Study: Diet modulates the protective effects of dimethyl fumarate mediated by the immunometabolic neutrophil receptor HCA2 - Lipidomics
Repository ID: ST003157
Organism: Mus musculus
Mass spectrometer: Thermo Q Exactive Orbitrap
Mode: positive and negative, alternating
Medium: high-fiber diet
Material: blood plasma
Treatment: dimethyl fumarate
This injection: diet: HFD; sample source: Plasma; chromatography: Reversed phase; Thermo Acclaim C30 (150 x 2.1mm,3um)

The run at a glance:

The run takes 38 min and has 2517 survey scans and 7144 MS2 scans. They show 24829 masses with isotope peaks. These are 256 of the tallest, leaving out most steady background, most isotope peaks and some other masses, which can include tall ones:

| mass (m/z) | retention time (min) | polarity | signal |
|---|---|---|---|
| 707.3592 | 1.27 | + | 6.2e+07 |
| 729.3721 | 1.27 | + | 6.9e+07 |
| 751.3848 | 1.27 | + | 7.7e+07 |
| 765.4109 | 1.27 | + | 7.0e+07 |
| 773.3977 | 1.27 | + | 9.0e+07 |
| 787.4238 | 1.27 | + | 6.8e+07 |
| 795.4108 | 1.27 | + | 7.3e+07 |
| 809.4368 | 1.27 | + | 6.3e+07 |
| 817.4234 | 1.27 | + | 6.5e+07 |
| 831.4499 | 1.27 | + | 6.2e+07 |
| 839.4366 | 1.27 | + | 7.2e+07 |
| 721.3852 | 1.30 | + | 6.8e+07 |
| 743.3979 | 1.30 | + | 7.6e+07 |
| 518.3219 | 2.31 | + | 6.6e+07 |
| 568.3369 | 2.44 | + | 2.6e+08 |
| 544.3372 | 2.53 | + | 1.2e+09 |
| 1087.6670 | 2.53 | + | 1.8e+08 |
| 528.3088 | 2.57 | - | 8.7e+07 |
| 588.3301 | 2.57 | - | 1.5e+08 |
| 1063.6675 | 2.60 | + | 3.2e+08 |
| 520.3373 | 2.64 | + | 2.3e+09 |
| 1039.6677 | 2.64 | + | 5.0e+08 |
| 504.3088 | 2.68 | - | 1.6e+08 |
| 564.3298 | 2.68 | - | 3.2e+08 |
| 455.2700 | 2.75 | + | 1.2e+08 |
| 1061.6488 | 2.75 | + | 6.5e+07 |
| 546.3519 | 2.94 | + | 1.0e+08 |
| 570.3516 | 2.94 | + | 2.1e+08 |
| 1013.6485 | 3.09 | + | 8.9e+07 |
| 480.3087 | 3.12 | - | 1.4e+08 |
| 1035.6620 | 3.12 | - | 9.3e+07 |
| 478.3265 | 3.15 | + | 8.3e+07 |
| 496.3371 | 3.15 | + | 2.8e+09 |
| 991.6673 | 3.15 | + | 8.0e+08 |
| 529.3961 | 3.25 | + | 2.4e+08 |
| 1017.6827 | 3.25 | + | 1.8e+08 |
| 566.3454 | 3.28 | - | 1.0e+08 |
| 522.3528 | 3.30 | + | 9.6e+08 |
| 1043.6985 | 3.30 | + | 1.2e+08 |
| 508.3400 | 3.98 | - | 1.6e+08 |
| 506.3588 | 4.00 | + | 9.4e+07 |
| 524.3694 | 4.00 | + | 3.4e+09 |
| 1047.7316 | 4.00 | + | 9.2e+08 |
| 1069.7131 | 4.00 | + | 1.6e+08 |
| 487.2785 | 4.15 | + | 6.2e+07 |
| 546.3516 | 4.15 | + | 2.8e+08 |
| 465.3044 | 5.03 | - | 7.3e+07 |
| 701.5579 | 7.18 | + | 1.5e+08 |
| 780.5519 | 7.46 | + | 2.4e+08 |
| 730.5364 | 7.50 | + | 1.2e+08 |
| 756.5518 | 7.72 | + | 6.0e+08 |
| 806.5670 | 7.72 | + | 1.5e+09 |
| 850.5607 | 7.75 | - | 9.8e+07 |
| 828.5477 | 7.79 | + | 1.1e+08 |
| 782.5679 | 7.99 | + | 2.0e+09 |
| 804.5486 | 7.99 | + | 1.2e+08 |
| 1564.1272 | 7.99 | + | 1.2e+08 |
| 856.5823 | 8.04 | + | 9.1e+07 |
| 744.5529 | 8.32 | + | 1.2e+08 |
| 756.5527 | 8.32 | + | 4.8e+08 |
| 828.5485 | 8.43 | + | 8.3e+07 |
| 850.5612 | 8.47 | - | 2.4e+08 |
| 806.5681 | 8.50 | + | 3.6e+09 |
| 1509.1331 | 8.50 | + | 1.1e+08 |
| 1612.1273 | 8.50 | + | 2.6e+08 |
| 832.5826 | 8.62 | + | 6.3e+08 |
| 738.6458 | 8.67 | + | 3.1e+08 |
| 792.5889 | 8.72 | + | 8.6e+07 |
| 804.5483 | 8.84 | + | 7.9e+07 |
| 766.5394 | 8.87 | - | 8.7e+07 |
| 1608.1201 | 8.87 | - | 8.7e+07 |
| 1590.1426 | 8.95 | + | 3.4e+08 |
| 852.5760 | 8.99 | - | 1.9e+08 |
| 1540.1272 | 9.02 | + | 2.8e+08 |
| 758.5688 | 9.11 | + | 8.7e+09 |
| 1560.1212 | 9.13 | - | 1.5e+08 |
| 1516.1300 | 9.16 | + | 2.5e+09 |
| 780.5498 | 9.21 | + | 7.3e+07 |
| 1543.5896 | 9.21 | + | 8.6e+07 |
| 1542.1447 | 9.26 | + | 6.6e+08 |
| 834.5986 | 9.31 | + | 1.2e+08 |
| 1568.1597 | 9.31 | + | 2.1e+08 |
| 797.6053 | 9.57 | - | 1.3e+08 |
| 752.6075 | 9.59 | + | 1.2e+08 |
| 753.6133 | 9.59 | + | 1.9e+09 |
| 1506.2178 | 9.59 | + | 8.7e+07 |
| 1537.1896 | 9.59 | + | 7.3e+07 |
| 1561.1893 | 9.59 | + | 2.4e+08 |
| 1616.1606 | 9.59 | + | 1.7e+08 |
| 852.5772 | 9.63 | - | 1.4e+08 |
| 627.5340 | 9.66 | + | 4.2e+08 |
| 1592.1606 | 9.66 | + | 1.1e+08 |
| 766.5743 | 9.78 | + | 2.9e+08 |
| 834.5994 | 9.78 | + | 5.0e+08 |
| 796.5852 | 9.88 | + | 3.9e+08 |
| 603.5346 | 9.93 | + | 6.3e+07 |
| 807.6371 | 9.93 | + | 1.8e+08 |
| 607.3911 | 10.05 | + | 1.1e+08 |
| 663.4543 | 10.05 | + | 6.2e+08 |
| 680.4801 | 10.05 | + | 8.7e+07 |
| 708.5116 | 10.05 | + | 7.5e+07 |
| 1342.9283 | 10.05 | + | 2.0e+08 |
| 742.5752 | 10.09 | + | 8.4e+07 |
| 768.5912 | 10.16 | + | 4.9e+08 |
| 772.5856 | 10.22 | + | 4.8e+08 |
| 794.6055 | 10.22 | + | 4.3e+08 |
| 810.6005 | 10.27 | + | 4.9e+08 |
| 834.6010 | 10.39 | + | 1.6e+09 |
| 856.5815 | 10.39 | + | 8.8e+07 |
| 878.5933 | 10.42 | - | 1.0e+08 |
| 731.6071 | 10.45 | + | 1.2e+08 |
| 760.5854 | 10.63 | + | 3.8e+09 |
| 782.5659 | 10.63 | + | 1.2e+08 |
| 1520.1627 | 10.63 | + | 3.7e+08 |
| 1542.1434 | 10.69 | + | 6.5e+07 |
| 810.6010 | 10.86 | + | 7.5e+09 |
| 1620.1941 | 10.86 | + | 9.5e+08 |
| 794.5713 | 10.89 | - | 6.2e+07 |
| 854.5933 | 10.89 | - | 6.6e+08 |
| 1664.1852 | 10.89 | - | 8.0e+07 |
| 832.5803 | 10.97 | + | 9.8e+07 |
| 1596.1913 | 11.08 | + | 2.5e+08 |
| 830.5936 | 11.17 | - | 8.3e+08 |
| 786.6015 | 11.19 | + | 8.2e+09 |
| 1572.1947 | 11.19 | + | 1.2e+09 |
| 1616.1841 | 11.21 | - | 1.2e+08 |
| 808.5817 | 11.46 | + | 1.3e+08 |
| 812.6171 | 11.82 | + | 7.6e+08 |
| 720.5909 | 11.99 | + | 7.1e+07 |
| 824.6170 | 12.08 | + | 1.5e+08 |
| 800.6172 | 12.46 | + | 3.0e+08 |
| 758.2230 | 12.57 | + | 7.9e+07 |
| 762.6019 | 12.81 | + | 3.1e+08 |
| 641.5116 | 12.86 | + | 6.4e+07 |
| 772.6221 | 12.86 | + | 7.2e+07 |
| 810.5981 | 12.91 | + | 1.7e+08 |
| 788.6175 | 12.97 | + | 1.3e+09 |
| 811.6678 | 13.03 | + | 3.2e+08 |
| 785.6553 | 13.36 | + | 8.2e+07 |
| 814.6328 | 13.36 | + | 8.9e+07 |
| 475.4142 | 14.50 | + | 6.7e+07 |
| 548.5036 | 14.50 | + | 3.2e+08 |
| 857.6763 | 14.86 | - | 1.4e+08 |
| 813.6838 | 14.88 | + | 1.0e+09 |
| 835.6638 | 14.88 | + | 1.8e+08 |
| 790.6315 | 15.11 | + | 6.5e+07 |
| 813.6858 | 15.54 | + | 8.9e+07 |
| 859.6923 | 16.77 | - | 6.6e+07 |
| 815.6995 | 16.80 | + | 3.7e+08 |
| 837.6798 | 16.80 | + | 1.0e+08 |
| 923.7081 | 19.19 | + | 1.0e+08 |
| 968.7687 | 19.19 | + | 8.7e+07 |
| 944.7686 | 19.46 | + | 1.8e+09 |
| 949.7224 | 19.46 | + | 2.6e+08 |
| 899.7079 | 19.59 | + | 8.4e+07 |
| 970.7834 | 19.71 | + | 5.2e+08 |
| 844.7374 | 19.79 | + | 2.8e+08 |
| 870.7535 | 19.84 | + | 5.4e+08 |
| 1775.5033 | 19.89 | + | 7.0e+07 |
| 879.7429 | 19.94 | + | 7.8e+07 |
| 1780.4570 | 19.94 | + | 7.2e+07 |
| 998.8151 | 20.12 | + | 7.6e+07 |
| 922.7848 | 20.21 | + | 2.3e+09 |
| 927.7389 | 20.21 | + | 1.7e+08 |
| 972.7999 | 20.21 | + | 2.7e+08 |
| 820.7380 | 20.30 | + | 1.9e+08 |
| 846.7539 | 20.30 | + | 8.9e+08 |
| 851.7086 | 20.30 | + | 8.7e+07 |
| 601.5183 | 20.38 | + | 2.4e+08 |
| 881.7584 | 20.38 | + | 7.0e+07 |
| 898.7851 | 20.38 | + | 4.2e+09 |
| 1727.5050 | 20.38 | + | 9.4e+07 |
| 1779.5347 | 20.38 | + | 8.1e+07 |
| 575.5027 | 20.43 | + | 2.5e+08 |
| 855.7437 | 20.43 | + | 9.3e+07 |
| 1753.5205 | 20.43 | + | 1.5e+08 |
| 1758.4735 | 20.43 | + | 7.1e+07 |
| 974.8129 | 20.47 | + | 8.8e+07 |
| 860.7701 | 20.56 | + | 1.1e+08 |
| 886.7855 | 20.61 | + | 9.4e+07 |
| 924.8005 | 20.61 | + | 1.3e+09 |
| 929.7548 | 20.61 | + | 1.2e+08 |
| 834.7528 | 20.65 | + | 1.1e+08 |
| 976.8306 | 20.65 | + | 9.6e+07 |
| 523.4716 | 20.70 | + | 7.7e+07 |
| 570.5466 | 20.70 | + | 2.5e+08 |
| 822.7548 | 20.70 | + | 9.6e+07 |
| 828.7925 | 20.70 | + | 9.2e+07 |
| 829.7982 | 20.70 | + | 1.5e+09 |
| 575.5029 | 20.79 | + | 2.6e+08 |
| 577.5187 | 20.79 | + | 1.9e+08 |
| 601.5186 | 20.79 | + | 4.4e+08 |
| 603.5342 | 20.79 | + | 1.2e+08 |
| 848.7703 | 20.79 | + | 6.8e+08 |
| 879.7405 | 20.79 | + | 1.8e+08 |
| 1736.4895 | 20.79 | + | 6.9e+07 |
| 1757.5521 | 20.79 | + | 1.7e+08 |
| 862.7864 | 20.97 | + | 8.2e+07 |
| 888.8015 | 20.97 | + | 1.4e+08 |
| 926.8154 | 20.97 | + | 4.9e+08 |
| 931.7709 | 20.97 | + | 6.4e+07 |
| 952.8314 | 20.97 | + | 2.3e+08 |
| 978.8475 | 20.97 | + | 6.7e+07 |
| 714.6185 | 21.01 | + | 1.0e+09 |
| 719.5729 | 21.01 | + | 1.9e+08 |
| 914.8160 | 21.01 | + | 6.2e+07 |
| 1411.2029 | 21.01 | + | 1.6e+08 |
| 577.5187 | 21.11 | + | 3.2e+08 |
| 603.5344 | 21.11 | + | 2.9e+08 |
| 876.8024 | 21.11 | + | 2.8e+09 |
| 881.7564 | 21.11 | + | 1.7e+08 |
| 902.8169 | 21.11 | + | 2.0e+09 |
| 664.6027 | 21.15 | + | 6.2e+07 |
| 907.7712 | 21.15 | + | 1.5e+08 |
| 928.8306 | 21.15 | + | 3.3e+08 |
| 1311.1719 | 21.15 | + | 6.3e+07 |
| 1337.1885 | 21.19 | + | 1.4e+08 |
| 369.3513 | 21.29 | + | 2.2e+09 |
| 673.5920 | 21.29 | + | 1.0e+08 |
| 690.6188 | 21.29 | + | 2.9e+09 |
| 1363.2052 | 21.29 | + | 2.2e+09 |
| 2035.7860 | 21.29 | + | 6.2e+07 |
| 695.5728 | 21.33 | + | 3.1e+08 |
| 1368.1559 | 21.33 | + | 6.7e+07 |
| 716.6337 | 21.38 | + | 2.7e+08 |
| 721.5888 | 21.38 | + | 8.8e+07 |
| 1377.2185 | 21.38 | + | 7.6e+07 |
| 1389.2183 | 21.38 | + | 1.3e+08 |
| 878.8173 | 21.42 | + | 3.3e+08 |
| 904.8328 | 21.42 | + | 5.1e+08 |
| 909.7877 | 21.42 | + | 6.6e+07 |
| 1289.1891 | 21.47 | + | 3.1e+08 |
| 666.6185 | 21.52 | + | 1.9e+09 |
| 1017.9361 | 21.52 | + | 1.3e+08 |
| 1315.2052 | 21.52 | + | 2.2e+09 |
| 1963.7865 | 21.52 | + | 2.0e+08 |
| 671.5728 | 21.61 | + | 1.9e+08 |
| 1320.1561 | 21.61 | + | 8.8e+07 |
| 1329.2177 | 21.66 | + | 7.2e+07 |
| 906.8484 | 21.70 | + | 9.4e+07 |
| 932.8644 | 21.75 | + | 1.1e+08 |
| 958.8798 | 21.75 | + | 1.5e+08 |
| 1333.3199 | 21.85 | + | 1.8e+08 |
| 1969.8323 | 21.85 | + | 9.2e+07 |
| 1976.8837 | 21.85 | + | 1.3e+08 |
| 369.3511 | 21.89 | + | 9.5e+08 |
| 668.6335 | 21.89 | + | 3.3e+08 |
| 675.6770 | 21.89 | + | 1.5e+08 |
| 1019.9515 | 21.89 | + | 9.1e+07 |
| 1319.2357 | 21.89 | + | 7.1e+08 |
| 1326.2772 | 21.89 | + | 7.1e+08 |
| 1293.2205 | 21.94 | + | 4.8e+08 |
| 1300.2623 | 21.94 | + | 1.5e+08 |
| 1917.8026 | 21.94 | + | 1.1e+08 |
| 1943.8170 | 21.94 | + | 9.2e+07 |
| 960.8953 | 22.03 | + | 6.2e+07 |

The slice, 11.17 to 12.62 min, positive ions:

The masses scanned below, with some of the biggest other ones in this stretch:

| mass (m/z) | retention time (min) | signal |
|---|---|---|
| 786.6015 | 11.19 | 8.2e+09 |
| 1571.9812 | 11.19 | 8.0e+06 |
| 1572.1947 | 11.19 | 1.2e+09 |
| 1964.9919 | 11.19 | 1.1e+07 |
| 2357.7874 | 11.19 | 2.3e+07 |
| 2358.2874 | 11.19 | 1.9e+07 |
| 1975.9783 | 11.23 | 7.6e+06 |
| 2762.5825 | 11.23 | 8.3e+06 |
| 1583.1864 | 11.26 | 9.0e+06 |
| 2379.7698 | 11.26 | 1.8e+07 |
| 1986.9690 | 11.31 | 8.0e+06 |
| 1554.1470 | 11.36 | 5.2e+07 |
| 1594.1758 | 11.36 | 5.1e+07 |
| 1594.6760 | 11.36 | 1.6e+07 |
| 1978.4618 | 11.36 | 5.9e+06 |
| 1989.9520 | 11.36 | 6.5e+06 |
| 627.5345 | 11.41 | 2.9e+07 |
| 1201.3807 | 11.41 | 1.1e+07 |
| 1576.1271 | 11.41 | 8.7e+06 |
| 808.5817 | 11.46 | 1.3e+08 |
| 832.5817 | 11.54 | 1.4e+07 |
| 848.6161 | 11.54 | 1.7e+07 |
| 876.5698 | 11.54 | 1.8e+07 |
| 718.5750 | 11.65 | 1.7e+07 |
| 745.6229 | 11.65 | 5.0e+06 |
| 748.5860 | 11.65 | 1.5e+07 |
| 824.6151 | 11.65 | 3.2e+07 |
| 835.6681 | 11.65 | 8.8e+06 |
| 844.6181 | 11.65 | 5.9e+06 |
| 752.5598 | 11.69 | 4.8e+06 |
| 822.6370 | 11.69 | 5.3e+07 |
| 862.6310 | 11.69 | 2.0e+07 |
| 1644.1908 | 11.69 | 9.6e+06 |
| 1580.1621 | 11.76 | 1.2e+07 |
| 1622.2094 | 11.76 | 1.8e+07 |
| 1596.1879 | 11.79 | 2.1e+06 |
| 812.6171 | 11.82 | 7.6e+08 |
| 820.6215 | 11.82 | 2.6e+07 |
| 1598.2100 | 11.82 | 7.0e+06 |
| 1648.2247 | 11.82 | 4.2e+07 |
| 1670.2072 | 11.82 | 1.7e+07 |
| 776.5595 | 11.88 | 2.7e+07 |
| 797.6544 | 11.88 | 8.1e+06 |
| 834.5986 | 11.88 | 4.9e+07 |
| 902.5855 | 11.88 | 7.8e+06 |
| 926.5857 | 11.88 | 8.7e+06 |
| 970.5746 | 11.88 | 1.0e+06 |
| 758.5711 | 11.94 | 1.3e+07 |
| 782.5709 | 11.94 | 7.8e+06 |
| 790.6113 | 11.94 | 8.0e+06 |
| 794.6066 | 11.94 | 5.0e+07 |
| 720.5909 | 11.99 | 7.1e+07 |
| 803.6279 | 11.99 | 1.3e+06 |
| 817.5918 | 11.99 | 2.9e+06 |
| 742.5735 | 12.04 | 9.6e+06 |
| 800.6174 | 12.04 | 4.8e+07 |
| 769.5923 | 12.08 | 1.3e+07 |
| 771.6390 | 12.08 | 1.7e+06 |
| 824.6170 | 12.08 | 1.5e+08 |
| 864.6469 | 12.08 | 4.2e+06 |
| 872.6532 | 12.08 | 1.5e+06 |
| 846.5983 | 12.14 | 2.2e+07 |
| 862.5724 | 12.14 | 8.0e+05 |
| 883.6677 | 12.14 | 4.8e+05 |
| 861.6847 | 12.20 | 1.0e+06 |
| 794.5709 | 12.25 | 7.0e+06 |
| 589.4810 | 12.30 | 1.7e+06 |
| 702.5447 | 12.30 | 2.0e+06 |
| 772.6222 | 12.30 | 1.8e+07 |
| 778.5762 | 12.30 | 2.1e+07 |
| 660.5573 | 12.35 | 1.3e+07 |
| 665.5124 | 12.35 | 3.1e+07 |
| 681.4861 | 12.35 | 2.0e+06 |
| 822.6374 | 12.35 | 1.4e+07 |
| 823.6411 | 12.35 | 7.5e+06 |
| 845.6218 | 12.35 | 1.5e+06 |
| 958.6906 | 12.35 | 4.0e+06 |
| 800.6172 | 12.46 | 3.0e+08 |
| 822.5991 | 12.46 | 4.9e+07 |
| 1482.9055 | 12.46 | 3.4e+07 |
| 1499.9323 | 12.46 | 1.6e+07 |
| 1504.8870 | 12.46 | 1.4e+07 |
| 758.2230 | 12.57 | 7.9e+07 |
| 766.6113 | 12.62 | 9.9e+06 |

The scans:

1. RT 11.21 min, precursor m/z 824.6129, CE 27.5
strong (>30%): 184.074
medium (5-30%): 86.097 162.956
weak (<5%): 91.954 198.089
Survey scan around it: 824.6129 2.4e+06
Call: Composition C47H87NO8P+; not identified further. Likely class: Glycerophospholipids.
Peak formulas, by exact mass:
- 86.097 C5H12N+
- 184.074 C5H15NO4P+

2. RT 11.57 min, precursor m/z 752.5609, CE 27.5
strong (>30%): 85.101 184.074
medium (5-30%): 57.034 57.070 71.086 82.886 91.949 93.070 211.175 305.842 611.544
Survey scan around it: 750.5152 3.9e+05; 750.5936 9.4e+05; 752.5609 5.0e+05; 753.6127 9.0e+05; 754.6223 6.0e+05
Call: Tentative composition C43H79NO7P+.
Peak formulas, by exact mass:
- 57.034 C3H5O+
- 57.070 C4H9+
- 71.086 C5H11+
- 85.101 C6H13+
- 93.070 C7H9+
- 184.074 C5H15NO4P+
- 611.544 C41H71O3+

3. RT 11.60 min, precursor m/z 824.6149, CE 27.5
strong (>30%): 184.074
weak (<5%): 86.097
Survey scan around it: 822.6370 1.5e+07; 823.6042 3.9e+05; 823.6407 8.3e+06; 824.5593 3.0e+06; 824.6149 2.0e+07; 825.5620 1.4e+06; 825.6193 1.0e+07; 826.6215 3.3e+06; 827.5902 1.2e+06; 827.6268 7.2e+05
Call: Composition C47H87NO8P+; not identified further. Likely class: Glycerophospholipids.
Peak formulas, by exact mass:
- 86.097 C5H12N+
- 184.074 C5H15NO4P+

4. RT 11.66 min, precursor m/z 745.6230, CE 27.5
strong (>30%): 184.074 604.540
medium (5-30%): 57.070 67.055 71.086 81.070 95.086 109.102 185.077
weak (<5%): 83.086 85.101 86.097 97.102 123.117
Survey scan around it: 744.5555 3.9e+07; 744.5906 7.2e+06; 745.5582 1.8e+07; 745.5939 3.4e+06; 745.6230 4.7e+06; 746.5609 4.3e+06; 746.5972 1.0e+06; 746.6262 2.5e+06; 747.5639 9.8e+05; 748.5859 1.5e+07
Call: Likely formula C42H85N2O6P ([M+H]+, ion C42H86N2O6P+). The spectrum may be mixed.
Peak formulas, by exact mass:
- 57.070 C4H9+
- 67.055 C5H7+
- 71.086 C5H11+
- 81.070 C6H9+
- 85.101 C6H13+
- 95.086 C7H11+
- 97.102 C7H13+
- 109.102 C8H13+
- 123.117 C9H15+
- 184.074 C5H15NO4P+

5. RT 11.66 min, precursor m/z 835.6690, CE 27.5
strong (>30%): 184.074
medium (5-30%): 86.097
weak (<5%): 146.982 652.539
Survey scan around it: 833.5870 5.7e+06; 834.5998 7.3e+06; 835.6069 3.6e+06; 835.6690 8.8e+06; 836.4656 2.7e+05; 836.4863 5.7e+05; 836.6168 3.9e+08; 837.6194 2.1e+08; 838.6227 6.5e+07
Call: A weak lead: SM 44:5;O2, C49H91N2O6P, [M+H]+. A better scan would help confirm this.
Peak formulas, by exact mass:
- 86.097 C5H12N+
- 184.074 C5H15NO4P+

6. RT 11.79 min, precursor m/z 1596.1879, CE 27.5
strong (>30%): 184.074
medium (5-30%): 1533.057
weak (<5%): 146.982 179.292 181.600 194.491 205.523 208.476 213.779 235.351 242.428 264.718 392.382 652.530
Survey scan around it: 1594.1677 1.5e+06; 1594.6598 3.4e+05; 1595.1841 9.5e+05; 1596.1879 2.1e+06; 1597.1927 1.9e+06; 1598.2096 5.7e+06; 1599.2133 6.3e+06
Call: Tentative composition C90H169N2O16P2+.
Peak formulas, by exact mass:
- 184.074 C5H15NO4P+

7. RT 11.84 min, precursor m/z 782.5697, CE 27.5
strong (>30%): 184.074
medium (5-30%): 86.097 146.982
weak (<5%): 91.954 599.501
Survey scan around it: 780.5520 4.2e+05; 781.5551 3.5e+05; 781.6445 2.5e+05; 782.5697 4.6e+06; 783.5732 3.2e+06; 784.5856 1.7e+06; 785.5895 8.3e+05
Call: Tentative composition C42H82NNaO8P+.
Peak formulas, by exact mass:
- 86.097 C5H12N+
- 146.982 C2H5NaO4P+

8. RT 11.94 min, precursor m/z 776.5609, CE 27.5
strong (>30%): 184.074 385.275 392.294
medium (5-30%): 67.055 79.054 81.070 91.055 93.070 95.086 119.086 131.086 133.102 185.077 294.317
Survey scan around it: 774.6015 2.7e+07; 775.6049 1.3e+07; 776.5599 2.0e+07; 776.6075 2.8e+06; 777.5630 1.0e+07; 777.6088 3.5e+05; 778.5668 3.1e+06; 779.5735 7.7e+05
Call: Composition C45H79NO7P+; not identified further. Likely class: Glycerophospholipids.
Peak formulas, by exact mass:
- 67.055 C5H7+
- 79.054 C6H7+
- 81.070 C6H9+
- 91.055 C7H7+
- 93.070 C7H9+
- 95.086 C7H11+
- 119.086 C9H11+
- 131.086 C10H11+
- 133.102 C10H13+
- 184.074 C5H15NO4P+
- 294.317 C20H40N+

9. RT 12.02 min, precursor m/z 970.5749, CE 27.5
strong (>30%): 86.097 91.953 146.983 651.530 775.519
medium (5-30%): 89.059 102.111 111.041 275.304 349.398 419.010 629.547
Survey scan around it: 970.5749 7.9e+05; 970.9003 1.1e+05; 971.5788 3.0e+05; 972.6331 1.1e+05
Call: Small ions: 89.059 C4H9O2+, 86.097 C5H12N+. Often a marker: 86.097 (leucine or isoleucine immonium); isomers are possible.

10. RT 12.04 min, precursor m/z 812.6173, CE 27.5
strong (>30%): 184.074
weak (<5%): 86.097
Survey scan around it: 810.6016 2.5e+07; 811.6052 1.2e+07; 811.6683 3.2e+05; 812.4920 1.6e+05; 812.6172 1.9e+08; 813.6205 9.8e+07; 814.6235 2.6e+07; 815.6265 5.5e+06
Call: Lipid PC 38:3 (C46H86NO8P, [M+H]+); chains and positions are not fixed.
Peak formulas, by exact mass:
- 86.097 C5H12N+
- 184.074 C5H15NO4P+

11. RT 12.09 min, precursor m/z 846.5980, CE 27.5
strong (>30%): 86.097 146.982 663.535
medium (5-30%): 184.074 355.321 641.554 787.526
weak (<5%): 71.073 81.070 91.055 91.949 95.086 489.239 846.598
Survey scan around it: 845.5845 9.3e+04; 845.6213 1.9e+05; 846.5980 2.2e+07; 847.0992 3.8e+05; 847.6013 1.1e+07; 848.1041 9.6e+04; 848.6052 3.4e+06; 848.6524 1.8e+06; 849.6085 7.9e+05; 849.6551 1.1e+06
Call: Composition C47H86NNaO8P+; not identified further. Likely class: Glycerophospholipids.
Peak formulas, by exact mass:
- 86.097 C5H12N+
- 146.982 C2H5NaO4P+
- 355.321 C22H43O3+
- 489.239 C25H39NaO6P+
- 787.526 C44H77NaO8P+ loss of C3H9N
- 846.598 C47H86NNaO8P+ precursor

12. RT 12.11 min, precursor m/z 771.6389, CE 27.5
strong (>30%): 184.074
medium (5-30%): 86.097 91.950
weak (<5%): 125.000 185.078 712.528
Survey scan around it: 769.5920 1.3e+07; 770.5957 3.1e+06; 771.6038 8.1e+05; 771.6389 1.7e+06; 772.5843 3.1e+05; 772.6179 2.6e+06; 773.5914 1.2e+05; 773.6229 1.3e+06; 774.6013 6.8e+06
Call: sphingomyelin; SM 39:2;O2; C44H87N2O6P; [M+H]+. Sum composition; the individual chains are not resolved.
Peak formulas, by exact mass:
- 86.097 C5H12N+
- 184.074 C5H15NO4P+

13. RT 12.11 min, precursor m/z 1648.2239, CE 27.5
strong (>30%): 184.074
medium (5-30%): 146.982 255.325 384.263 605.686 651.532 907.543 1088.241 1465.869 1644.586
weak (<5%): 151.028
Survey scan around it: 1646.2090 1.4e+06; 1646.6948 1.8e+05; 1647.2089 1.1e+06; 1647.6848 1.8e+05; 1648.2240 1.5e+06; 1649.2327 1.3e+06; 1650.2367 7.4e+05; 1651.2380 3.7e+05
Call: Tentative composition C94H173N2O16P2+.
Peak formulas, by exact mass:
- 151.028 C3H8N2O3P+
- 184.074 C5H15NO4P+

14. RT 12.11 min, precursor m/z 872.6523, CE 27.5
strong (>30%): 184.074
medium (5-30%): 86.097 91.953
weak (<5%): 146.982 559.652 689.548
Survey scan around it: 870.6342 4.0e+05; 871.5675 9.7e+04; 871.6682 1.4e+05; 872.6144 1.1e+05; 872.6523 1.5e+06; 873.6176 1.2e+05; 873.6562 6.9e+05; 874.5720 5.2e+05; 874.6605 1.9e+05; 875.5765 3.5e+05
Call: Probably PC O-44:8, C52H90NO7P, as [M+H]+. A better scan would help confirm this.
Peak formulas, by exact mass:
- 86.097 C5H12N+
- 184.074 C5H15NO4P+

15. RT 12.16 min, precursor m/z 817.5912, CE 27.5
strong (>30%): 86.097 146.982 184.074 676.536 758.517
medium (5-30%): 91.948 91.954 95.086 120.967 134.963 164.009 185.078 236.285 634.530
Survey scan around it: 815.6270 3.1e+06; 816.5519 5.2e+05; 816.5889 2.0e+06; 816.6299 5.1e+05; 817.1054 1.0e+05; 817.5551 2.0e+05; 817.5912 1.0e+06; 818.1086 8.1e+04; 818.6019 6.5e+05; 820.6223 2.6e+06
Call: A weak lead: PC O-38:5, C46H84NO7P, [M+Na]+. The selected precursor is its M+1 isotope peak.

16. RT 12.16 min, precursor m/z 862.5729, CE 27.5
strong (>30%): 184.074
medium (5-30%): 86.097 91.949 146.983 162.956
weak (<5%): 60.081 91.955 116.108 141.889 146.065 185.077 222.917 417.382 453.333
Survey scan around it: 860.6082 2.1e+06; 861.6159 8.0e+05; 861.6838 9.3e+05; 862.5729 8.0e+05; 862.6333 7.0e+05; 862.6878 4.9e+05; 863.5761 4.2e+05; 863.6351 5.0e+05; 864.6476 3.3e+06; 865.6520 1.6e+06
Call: Comes out with scan 11, and together they fit one molecule, C47H86NO8P, as [M+Na]+ there and [M+K]+ here. So this ion is probably C47H86KNO8P+.
Peak formulas, by exact mass:
- 86.097 C5H12N+
- 162.956 C2H5KO4P+

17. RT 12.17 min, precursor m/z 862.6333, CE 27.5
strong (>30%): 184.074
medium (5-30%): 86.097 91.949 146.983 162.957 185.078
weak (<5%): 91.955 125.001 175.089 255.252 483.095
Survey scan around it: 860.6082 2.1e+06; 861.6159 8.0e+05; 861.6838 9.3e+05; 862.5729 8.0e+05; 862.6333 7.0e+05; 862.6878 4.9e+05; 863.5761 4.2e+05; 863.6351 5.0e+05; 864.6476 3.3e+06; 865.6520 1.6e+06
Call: Likely formula C50H88NO8P ([M+H]+, ion C50H89NO8P+). A better scan would help confirm this. The spectrum may be mixed.
Peak formulas, by exact mass:
- 86.097 C5H12N+
- 184.074 C5H15NO4P+

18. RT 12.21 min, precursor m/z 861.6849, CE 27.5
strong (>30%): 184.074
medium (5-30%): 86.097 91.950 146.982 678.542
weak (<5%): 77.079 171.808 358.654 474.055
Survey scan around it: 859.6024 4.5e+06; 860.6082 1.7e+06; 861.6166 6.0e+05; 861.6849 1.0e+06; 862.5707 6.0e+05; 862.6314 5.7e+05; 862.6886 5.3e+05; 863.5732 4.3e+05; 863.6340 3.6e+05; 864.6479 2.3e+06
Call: Probably SM 46:6;O2, C51H93N2O6P, as [M+H]+.
Peak formulas, by exact mass:
- 86.097 C5H12N+
- 184.074 C5H15NO4P+

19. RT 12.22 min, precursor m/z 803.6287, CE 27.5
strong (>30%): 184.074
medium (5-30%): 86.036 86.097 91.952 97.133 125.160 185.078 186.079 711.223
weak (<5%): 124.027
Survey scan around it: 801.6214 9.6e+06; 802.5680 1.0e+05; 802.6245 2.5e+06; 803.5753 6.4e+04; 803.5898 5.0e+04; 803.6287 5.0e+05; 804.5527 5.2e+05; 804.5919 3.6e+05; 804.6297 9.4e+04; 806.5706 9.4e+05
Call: A weak lead: PC 36:2, C44H84NO8P, [M+NH4]+. Another ion of the same compound would help confirm this.
Peak formulas, by exact mass:
- 86.097 C5H12N+
- 184.074 C5H15NO4P+

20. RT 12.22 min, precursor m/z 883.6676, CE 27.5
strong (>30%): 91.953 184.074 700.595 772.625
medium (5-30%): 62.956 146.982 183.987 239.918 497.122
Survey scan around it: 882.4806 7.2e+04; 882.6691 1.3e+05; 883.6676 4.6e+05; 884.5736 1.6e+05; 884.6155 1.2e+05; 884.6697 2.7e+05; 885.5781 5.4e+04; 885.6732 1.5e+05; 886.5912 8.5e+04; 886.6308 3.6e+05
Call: Comes out with scan 18, and together they fit one molecule, C51H93N2O6P, as [M+H]+ there and [M+Na]+ here. So this ion is probably C51H93N2NaO6P+.

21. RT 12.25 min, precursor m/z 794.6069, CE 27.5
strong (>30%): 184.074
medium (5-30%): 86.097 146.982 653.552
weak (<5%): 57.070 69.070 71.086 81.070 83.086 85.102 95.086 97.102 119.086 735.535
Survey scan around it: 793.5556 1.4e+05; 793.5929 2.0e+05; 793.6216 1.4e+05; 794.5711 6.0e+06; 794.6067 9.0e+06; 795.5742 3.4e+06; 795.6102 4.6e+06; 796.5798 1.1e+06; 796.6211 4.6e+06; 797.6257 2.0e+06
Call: Composition C44H86NNaO7P+; not identified further. Likely class: Glycerophospholipids. Another ion of the same compound would help confirm this.
Peak formulas, by exact mass:
- 57.070 C4H9+
- 86.097 C5H12N+
- 95.086 C7H11+
- 97.102 C7H13+
- 146.982 C2H5NaO4P+

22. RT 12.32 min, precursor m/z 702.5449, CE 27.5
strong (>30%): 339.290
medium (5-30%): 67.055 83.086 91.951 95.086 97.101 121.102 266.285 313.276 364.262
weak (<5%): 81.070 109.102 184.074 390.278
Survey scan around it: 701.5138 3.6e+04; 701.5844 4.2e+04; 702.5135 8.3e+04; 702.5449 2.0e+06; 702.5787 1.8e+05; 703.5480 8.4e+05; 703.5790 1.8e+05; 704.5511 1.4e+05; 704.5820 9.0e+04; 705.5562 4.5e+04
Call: Composition C39H77NO7P+; not identified further. Likely class: Glycerophospholipids.
Peak formulas, by exact mass:
- 67.055 C5H7+
- 83.086 C6H11+
- 95.086 C7H11+
- 97.101 C7H13+
- 109.102 C8H13+
- 121.102 C9H13+
- 184.074 C5H15NO4P+
- 266.285 C18H36N+
- 313.276 C19H37O3+
- 339.290 C21H39O3+

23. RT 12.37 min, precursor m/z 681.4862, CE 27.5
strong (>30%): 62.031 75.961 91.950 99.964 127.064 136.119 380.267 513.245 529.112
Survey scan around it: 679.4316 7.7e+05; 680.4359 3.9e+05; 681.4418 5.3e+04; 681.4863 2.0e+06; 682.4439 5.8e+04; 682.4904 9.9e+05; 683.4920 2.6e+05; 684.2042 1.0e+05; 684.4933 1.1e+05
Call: Tentative composition C41H70KO5+. Another ion of the same compound would help confirm this. Much of the strong signal is not assigned to this ion.

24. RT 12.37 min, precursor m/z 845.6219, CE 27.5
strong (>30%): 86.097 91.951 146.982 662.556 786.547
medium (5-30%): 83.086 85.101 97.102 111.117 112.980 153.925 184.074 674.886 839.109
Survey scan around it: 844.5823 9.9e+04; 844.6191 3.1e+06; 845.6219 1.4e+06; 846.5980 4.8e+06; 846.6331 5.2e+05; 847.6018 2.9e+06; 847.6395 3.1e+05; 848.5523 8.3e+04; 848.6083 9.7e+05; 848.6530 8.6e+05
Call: Probably PC O-40:5, C48H88NO7P, as [M+Na]+. The selected precursor is its M+1 isotope peak.

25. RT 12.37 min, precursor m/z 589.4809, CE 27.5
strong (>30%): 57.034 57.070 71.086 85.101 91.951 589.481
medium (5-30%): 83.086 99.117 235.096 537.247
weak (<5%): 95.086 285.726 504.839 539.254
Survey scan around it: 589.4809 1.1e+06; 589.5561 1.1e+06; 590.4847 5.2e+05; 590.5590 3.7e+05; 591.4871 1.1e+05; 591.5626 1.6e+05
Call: Small ions: 99.117 C7H15+, 85.101 C6H13+, 83.086 C6H11+, 71.086 C5H11+, 57.070 C4H9+, 57.034 C3H5O+. Candidate ion formulas, none certain: C37H65O5+ 0.43; C32H65N2O7+ 0.08.

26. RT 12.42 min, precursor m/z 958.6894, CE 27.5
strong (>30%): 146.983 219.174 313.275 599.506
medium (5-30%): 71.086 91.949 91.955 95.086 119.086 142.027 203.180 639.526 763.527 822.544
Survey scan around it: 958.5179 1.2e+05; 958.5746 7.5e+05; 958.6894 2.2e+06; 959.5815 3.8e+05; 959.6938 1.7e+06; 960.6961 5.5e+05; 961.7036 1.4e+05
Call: Small ions: 119.086 C9H11+, 95.086 C7H11+, 71.086 C5H11+.

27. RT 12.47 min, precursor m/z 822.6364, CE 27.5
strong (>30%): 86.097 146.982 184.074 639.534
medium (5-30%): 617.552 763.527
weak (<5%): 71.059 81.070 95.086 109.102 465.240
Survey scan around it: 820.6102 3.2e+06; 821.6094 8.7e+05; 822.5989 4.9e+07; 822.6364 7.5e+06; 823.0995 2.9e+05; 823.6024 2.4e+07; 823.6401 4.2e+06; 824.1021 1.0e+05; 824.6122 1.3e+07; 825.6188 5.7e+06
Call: Composition C48H89NO7P+; not identified further. Likely class: Glycerophospholipids. A better scan would help confirm this. The spectrum may be mixed.
Peak formulas, by exact mass:
- 86.097 C5H12N+
- 95.086 C7H11+
- 184.074 C5H15NO4P+
- 617.552 C40H73O4+

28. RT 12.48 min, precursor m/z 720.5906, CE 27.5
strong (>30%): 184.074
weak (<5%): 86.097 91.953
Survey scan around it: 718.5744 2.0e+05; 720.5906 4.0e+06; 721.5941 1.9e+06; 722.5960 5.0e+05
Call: Lipid: PC O-32:0 (C40H82NO7P, [M+H]+). Sum composition; the individual chains are not resolved.
Peak formulas, by exact mass:
- 184.074 C5H15NO4P+

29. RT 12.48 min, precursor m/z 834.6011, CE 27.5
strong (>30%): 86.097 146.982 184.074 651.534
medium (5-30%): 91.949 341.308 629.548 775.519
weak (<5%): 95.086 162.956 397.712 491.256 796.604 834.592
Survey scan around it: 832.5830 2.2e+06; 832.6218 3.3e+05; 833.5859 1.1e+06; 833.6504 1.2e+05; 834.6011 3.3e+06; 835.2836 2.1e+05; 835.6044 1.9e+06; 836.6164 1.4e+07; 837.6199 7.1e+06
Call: This mass peaks at the same time as that of scan 10, and together they fit one molecule, C46H86NO8P, as [M+H]+ there and [M+Na]+ here. The ion is then C46H86NNaO8P+.
Peak formulas, by exact mass:
- 86.097 C5H12N+
- 146.982 C2H5NaO4P+
- 341.308 C21H41O3+
- 491.256 C25H41NaO6P+
- 834.592 C46H86NNaO8P+ precursor

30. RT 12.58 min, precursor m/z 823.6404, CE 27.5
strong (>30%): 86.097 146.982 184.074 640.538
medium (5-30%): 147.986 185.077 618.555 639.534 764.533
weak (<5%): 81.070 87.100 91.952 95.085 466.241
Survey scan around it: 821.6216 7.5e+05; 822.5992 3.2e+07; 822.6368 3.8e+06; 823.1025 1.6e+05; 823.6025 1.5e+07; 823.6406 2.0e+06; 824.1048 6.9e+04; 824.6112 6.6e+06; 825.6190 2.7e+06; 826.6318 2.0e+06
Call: Tentative composition C48H89NO7P+. The selected precursor is its M+1 isotope peak. The spectrum may be mixed.

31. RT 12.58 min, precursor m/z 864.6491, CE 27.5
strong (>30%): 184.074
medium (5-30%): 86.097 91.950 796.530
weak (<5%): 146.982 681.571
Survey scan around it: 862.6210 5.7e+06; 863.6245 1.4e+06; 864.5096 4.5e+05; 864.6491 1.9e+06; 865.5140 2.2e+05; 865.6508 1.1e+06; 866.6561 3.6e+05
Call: Likely formula C50H90NO8P ([M+H]+, ion C50H91NO8P+). Likely class: Glycerophospholipids.
Peak formulas, by exact mass:
- 86.097 C5H12N+
- 184.074 C5H15NO4P+

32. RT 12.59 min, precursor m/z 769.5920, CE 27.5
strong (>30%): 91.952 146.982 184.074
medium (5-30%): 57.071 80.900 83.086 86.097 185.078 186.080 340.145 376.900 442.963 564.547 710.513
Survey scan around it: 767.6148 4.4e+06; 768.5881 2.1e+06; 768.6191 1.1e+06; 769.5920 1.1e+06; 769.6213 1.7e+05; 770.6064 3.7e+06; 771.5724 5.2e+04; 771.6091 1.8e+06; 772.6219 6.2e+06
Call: Tentative composition C43H82N2O7P+. Another ion of the same compound would help confirm this.
Peak formulas, by exact mass:
- 57.071 C4H9+
- 83.086 C6H11+
- 86.097 C5H12N+
- 184.074 C5H15NO4P+
- 710.513 C40H73NO7P+ loss of C3H9N

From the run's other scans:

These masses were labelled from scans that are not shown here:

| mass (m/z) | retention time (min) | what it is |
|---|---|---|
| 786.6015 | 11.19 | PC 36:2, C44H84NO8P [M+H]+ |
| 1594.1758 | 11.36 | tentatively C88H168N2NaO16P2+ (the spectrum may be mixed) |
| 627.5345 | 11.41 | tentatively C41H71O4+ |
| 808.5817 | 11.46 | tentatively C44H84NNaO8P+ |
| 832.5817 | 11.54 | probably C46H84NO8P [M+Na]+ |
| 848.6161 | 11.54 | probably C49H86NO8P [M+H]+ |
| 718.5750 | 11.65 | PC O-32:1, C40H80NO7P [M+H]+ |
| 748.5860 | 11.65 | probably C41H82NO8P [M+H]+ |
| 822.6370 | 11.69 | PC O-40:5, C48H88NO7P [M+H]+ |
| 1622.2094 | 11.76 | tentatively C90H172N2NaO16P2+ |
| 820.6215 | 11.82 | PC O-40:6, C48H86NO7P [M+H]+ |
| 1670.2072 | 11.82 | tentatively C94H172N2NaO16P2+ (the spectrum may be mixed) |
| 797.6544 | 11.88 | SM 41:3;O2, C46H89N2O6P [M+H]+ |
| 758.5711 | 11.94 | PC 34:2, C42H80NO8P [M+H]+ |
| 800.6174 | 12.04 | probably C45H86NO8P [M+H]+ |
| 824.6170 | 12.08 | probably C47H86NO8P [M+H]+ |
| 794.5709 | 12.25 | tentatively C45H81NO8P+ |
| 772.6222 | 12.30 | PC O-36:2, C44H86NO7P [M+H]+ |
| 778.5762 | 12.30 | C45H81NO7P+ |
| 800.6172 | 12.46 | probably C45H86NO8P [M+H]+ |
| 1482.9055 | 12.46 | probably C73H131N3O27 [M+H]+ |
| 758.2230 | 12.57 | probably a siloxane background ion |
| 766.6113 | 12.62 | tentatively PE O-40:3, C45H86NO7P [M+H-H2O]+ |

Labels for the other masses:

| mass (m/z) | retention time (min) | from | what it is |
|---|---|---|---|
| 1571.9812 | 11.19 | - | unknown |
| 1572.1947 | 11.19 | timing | probably [2M+H]+ of the molecule that gives 786.6015 (PC 36:2) |
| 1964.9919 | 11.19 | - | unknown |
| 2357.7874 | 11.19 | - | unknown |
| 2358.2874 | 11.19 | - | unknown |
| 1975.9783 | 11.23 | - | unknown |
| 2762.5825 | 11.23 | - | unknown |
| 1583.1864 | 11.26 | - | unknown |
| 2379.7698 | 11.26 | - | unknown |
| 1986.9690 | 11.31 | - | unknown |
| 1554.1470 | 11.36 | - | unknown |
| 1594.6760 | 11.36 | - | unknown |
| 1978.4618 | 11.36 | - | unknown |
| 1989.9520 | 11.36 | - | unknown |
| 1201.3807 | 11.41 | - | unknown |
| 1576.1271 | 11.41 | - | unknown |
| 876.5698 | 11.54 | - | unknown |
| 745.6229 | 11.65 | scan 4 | probably C42H85N2O6P [M+H]+ (the spectrum may be mixed) |
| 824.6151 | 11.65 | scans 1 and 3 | C47H87NO8P+ |
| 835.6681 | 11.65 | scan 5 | tentatively SM 44:5;O2, C49H91N2O6P [M+H]+ |
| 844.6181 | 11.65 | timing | probably [M+Na]+ of the molecule that gives 822.6370 (PC O-40:5) |
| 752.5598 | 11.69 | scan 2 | tentatively C43H79NO7P+ |
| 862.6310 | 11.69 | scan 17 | probably C50H88NO8P [M+H]+ (the spectrum may be mixed) |
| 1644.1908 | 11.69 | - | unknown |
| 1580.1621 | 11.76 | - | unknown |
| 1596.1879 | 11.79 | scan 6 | tentatively C90H169N2O16P2+ |
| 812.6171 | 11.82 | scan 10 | PC 38:3, C46H86NO8P [M+H]+ |
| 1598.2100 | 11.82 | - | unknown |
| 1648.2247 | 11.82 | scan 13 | tentatively C94H173N2O16P2+ |
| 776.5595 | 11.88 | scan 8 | C45H79NO7P+ |
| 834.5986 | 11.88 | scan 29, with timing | probably [M+Na]+ of the molecule that gives 812.6171 (PC 38:3) |
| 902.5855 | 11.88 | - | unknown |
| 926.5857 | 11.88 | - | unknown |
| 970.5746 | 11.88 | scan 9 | unknown |
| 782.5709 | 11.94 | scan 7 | tentatively C42H82NNaO8P+ |
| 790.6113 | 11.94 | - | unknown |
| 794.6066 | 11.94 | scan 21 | probably C44H86NNaO7P+ |
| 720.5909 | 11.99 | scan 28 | PC O-32:0, C40H82NO7P [M+H]+ |
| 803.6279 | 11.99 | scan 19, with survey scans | probably an isotope peak of 800.6174, and not the ion that its scan alone suggests |
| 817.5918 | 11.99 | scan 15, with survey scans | probably an isotope peak of 816.5883 |
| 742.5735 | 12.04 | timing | probably [M+Na]+ of the molecule that gives 720.5909 (PC O-32:0) |
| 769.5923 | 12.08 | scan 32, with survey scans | probably an isotope peak of 768.5888, and not the ion that its scan alone suggests |
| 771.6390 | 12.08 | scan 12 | SM 39:2;O2, C44H87N2O6P [M+H]+ |
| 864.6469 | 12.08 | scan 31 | probably C50H90NO8P [M+H]+ |
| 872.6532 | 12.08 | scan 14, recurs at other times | likely PC O-44:8, C52H90NO7P [M+H]+ (perhaps background, or a peak's tail) |
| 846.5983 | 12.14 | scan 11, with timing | probably [M+Na]+ of the molecule that gives 824.6170 (C47H86NO8P) |
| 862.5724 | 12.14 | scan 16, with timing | probably [M+K]+ of the molecule that gives 824.6170 (C47H86NO8P) |
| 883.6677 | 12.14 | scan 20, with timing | probably [M+Na]+ of the molecule that gives 861.6847 (likely SM 46:6;O2) |
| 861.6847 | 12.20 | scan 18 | likely SM 46:6;O2, C51H93N2O6P [M+H]+ |
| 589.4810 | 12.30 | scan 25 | unknown |
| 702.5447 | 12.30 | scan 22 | C39H77NO7P+ |
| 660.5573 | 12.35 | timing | probably [M+NH4]+ of the molecule that gives 681.4861 (tentatively C41H70O5) |
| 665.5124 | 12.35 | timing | probably [M+Na]+ of the molecule that gives 681.4861 (tentatively C41H70O5) |
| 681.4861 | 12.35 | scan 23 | tentatively C41H70KO5+ (the spectrum may be mixed), which with 665.5124 and 660.5573 fits [M+K]+ of C41H70O5 |
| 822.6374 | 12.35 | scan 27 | probably C48H89NO7P+ (the spectrum may be mixed) |
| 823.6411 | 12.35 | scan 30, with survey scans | probably an isotope peak of 822.6374 |
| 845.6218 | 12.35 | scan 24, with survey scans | probably an isotope peak of 844.6191 |
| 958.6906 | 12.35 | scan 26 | unknown |
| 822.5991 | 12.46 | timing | probably [M+Na]+ of the molecule that gives 800.6172 (C45H86NO8P) |
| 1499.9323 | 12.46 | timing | probably [M+NH4]+ of the molecule that gives 1482.9055 (C73H131N3O27) |
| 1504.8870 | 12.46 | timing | probably [M+Na]+ of the molecule that gives 1482.9055 (C73H131N3O27) |

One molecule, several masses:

- At 11.19 min, 2 masses probably come from one molecule, PC 36:2 (C44H84NO8P): 786.6015 [M+H]+ and 1572.1947 [2M+H]+.
- At 11.69 min, 2 masses probably come from one molecule, PC O-40:5 (C48H88NO7P): 822.6370 [M+H]+ and 844.6181 [M+Na]+.
- At 11.82 min, 2 masses probably come from one molecule, PC 38:3 (C46H86NO8P): 812.6171 [M+H]+ and 834.5986 [M+Na]+.
- At 11.99 min, 2 masses probably come from one molecule, PC O-32:0 (C40H82NO7P): 720.5909 [M+H]+ and 742.5735 [M+Na]+.
- At 12.08 min, 3 masses probably come from one molecule, C47H86NO8P: 824.6170 [M+H]+, 846.5983 [M+Na]+ and 862.5724 [M+K]+.
- At 12.20 min, 2 masses probably come from one molecule, likely SM 46:6;O2 (C51H93N2O6P): 861.6847 [M+H]+ and 883.6677 [M+Na]+.
- At 12.35 min, 3 masses probably come from one molecule, C41H70O5: 681.4861 [M+K]+, 665.5124 [M+Na]+ and 660.5573 [M+NH4]+.
- At 12.46 min, 2 masses probably come from one molecule, C45H86NO8P: 800.6172 [M+H]+ and 822.5991 [M+Na]+.
- At 12.46 min, 3 masses probably come from one molecule, C73H131N3O27: 1482.9055 [M+H]+, 1504.8870 [M+Na]+ and 1499.9323 [M+NH4]+.